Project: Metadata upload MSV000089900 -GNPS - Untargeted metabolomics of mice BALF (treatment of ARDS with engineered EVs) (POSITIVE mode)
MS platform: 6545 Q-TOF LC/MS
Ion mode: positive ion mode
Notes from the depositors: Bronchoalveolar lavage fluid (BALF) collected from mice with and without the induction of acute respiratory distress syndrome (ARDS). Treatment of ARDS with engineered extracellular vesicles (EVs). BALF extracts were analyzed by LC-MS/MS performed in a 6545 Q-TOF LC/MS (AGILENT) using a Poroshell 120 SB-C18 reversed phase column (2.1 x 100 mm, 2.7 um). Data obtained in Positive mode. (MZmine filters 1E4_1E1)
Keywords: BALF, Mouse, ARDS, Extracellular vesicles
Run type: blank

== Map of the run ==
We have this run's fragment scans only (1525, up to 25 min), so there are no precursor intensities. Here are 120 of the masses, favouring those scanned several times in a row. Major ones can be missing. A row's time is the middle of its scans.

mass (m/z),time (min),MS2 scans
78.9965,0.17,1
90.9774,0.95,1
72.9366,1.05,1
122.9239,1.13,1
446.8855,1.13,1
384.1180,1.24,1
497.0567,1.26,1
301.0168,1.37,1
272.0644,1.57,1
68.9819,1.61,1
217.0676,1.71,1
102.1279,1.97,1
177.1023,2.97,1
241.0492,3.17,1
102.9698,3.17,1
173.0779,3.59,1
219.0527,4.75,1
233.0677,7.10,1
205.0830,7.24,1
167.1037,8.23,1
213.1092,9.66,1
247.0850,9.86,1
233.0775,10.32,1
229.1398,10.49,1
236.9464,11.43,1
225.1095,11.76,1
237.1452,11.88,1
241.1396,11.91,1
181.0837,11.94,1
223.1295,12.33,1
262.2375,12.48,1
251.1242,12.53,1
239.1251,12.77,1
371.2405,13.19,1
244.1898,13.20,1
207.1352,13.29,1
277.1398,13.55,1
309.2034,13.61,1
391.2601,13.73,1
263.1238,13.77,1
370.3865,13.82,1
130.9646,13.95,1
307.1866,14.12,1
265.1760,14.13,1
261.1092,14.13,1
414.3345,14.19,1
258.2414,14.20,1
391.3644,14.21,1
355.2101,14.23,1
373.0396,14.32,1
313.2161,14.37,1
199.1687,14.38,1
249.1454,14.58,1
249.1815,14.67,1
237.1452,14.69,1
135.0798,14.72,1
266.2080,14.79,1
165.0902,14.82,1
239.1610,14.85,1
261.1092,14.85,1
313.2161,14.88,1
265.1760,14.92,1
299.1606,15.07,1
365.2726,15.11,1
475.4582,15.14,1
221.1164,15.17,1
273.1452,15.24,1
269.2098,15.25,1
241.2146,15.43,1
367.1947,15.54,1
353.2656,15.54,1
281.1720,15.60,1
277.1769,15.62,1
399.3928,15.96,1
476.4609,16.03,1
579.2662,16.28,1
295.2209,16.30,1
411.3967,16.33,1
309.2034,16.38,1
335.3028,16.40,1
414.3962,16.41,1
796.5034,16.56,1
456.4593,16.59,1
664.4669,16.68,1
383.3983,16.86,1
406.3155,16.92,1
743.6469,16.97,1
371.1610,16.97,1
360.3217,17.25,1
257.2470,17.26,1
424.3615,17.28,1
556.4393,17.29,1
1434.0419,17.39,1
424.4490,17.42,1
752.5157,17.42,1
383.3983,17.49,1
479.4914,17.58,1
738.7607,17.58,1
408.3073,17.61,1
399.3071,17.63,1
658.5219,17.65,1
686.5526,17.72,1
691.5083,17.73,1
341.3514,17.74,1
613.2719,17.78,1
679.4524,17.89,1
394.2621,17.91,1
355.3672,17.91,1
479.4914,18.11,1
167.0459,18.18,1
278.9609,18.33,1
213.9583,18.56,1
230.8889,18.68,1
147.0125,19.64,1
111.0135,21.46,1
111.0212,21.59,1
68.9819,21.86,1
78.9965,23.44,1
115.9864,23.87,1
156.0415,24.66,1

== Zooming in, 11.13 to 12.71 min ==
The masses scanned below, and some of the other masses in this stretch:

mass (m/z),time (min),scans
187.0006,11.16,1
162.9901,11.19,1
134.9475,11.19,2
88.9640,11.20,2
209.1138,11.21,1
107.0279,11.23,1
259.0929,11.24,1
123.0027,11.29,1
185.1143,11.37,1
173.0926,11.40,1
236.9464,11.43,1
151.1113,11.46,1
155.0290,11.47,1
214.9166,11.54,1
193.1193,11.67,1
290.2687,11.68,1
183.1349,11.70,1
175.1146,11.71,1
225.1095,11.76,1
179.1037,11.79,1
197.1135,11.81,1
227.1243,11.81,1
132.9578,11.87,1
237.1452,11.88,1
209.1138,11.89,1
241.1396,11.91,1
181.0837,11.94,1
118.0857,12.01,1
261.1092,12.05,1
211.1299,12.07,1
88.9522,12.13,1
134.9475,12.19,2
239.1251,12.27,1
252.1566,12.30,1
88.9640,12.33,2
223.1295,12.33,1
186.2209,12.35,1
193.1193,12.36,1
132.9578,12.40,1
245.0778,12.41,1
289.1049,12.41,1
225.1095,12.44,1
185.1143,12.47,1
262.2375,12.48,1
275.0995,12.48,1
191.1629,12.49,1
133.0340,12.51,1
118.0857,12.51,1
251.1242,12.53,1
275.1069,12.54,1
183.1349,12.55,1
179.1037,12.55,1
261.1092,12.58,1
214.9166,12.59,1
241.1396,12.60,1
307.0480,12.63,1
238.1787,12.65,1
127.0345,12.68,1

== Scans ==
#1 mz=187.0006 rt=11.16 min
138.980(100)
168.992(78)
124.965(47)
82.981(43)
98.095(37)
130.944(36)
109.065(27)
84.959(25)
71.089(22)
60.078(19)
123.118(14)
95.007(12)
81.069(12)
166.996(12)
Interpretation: Best ion formula, uncertain: C3H8O7P+. Some main peaks are unassigned, so the spectrum may be mixed.

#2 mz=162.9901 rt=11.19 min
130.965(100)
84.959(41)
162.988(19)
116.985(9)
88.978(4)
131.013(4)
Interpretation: Likely inorganic or metal-containing ion.

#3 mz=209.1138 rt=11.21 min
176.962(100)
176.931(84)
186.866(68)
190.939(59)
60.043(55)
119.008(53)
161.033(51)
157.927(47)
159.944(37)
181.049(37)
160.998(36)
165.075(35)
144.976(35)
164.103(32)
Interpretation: Unknown.

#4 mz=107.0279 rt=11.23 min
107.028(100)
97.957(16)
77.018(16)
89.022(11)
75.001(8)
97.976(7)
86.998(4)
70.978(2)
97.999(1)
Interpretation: Neutral losses: CH2O to 77.018, CH4O to 75.001.

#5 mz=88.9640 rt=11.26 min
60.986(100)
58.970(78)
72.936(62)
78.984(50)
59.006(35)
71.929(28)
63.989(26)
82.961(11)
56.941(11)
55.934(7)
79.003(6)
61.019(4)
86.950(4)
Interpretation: Likely inorganic or metal-containing ion. A better scan would help confirm this.

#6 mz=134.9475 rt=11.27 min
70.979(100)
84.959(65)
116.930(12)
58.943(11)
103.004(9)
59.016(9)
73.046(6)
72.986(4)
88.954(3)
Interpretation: Likely inorganic or metal-containing ion.

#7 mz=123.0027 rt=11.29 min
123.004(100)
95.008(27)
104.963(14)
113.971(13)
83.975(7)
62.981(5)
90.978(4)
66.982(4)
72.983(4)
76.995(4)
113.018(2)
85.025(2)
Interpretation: Neutral losses: CO to 95.008, C2H4O2 to 62.981.

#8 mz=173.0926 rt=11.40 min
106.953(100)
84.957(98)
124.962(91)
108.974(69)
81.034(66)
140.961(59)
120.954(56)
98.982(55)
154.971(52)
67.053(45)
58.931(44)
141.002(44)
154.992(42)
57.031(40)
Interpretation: Best ion formula, uncertain: C10H14NaO+. Another ion of the same compound would help confirm this. Some main peaks are unassigned, so the spectrum may be mixed.

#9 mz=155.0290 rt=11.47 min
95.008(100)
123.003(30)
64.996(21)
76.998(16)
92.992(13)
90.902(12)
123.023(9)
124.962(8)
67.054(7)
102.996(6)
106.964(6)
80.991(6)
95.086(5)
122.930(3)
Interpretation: Neutral losses: CH4O to 123.003, C2H4O2 to 95.008.

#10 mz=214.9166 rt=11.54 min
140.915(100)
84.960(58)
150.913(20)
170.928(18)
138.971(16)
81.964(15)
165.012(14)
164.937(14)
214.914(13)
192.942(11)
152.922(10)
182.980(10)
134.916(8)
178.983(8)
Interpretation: Neutral losses: CO2 to 170.928, C2H2O3 to 140.915.

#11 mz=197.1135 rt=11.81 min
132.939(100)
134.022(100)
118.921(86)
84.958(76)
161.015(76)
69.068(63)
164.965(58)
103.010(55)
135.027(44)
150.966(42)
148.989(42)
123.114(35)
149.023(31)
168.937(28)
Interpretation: Neutral losses: C2H2O3 to 123.114.

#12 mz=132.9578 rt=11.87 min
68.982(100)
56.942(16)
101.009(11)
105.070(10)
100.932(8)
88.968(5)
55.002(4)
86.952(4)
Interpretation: Likely inorganic or metal-containing ion.

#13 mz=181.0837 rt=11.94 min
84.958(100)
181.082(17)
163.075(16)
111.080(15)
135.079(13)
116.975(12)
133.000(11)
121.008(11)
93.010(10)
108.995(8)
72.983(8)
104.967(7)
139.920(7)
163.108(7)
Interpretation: Best ion formula, uncertain: C8H14NaO3+. This spectrum alone may not be enough to confirm it. Some main peaks are unassigned, so the spectrum may be mixed.

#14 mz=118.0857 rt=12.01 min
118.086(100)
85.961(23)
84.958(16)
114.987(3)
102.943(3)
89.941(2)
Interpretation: Likely inorganic or metal-containing ion.

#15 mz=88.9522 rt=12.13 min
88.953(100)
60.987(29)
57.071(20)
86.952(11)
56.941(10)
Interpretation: Likely inorganic or metal-containing ion.

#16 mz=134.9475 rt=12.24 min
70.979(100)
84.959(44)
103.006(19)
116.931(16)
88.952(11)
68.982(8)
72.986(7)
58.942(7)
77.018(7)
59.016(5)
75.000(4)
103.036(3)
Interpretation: Likely inorganic or metal-containing ion.

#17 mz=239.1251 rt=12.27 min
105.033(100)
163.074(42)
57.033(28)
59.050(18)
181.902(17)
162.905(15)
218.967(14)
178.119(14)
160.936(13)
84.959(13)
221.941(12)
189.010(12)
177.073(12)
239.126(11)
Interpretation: Unassigned.

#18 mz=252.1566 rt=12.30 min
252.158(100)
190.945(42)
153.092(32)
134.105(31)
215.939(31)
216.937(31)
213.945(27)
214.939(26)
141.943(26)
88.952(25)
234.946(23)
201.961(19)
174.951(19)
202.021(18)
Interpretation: Ion formula C12H23NNaO3+; adduct and structure open. Another ion of the same compound would help confirm this. Some main peaks are unassigned, so the spectrum may be mixed.

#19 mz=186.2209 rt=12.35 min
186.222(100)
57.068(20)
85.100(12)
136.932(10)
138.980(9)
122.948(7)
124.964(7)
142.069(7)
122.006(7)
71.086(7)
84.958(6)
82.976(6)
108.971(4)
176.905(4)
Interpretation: Best ion formula, uncertain: C12H28N+.

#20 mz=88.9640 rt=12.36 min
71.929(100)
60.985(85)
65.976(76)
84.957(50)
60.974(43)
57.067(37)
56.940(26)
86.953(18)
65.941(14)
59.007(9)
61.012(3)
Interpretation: Likely inorganic or metal-containing ion.

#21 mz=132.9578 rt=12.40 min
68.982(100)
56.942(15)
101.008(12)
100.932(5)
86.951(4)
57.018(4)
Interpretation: Likely inorganic or metal-containing ion.

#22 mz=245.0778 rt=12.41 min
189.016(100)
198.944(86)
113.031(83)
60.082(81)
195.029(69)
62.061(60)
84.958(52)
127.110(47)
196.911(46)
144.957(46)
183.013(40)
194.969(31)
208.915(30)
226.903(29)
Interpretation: Neutral losses: C4H8 to 189.016.

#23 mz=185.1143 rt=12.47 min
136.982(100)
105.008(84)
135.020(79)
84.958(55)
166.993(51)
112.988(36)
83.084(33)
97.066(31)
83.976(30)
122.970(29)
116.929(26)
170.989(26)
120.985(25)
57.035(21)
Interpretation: No annotation.

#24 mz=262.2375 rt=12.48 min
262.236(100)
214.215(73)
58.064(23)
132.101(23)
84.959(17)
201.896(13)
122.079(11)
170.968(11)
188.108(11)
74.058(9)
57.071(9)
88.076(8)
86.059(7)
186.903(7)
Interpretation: Best ion formula, uncertain: C14H32NO3+.
Peaks: 57.071 C4H9+; 58.064 C3H8N+; 86.059 C4H8NO+; 88.076 C4H10NO+; 122.079 C4H12NO3+; 132.101 C6H14NO2+; 214.215 C13H28NO+; 262.236 precursor

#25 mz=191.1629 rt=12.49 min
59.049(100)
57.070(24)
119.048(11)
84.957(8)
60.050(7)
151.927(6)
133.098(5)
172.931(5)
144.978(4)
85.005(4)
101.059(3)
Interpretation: No annotation.

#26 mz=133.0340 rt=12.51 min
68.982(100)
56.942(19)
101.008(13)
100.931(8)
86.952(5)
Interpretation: Likely magnesium adduct ion: MgC3H9O4+.

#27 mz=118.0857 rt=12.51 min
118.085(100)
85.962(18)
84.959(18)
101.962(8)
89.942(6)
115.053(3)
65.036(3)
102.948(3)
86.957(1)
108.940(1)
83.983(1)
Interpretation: Likely inorganic or metal-containing ion.

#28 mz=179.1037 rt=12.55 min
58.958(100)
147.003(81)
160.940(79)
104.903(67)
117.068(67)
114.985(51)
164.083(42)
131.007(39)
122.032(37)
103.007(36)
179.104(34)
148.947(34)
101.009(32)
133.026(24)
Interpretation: Best ion formula, uncertain: C9H16NaO2+. Another ion of the same compound would help confirm this. Some main peaks are unassigned, so the spectrum may be mixed.

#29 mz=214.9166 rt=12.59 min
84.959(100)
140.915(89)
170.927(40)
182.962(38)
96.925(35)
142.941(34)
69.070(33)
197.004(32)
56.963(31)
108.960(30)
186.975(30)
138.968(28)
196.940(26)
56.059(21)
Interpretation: Neutral losses: CO2 to 170.927, C2H2O3 to 140.915.

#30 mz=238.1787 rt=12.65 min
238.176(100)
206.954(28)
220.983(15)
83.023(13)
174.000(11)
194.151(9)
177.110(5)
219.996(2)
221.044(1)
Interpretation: Ion formula C12H25NNaO2+; adduct and structure open. Another ion of the same compound would help confirm this.

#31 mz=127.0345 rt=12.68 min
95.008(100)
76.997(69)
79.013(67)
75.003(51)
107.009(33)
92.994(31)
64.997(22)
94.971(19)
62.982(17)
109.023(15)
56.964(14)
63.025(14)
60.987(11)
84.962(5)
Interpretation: Likely magnesium adduct ion: MgC3H7N2O2+.

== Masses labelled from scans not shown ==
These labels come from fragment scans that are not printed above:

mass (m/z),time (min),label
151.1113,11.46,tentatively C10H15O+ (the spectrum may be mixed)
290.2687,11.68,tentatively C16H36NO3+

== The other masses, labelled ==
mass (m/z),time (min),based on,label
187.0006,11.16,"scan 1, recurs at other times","tentatively C3H8O7P+ (the spectrum may be mixed) (perhaps background, or a peak's tail)"
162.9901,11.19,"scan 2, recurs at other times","probably an inorganic or metal-containing ion (perhaps background, or a peak's tail)"
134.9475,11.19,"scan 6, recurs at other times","probably an inorganic or metal-containing ion (perhaps background, or a peak's tail)"
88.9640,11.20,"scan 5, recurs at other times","probably an inorganic or metal-containing ion (perhaps background, or a peak's tail)"
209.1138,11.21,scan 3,unassigned
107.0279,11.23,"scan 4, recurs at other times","unassigned (perhaps background, or a peak's tail)"
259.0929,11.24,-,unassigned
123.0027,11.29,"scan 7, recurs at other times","unassigned (perhaps background, or a peak's tail)"
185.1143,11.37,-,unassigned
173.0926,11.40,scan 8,tentatively C10H14NaO+ (the spectrum may be mixed)
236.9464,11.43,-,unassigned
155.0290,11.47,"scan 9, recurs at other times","unassigned (perhaps background, or a peak's tail)"
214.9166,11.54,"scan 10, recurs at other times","unassigned (perhaps background, or a peak's tail)"
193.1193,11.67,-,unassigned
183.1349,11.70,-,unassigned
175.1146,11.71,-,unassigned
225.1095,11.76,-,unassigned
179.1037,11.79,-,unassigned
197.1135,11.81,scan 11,unassigned
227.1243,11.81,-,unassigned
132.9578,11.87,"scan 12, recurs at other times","probably an inorganic or metal-containing ion (perhaps background, or a peak's tail)"
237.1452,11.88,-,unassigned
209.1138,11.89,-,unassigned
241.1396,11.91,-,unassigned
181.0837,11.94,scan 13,tentatively C8H14NaO3+ (the spectrum may be mixed)
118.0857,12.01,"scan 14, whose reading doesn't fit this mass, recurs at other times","unassigned (perhaps background, or a peak's tail)"
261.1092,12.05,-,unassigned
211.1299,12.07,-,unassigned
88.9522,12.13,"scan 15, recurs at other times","probably an inorganic or metal-containing ion (perhaps background, or a peak's tail)"
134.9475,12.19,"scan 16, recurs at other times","probably an inorganic or metal-containing ion (perhaps background, or a peak's tail)"
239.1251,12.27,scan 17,unassigned
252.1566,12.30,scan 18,probably C12H23NNaO3+ (the spectrum may be mixed)
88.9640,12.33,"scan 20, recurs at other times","probably an inorganic or metal-containing ion (perhaps background, or a peak's tail)"
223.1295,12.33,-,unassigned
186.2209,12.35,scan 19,tentatively C12H28N+
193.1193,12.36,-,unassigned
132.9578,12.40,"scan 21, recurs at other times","probably an inorganic or metal-containing ion (perhaps background, or a peak's tail)"
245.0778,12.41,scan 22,unassigned
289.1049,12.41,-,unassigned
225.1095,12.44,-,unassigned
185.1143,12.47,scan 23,unassigned
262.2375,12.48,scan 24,tentatively C14H32NO3+
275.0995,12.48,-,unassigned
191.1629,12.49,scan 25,unassigned
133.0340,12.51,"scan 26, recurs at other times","probably a magnesium adduct ion (perhaps background, or a peak's tail)"
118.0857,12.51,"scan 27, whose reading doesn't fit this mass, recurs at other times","unassigned (perhaps background, or a peak's tail)"
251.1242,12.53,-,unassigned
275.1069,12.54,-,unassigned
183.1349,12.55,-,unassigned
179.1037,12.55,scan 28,tentatively C9H16NaO2+ (the spectrum may be mixed)
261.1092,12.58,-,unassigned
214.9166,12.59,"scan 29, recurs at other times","unassigned (perhaps background, or a peak's tail)"
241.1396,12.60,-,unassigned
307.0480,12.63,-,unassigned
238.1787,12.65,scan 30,probably C12H25NNaO2+
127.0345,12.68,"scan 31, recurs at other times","probably a magnesium adduct ion (perhaps background, or a peak's tail)"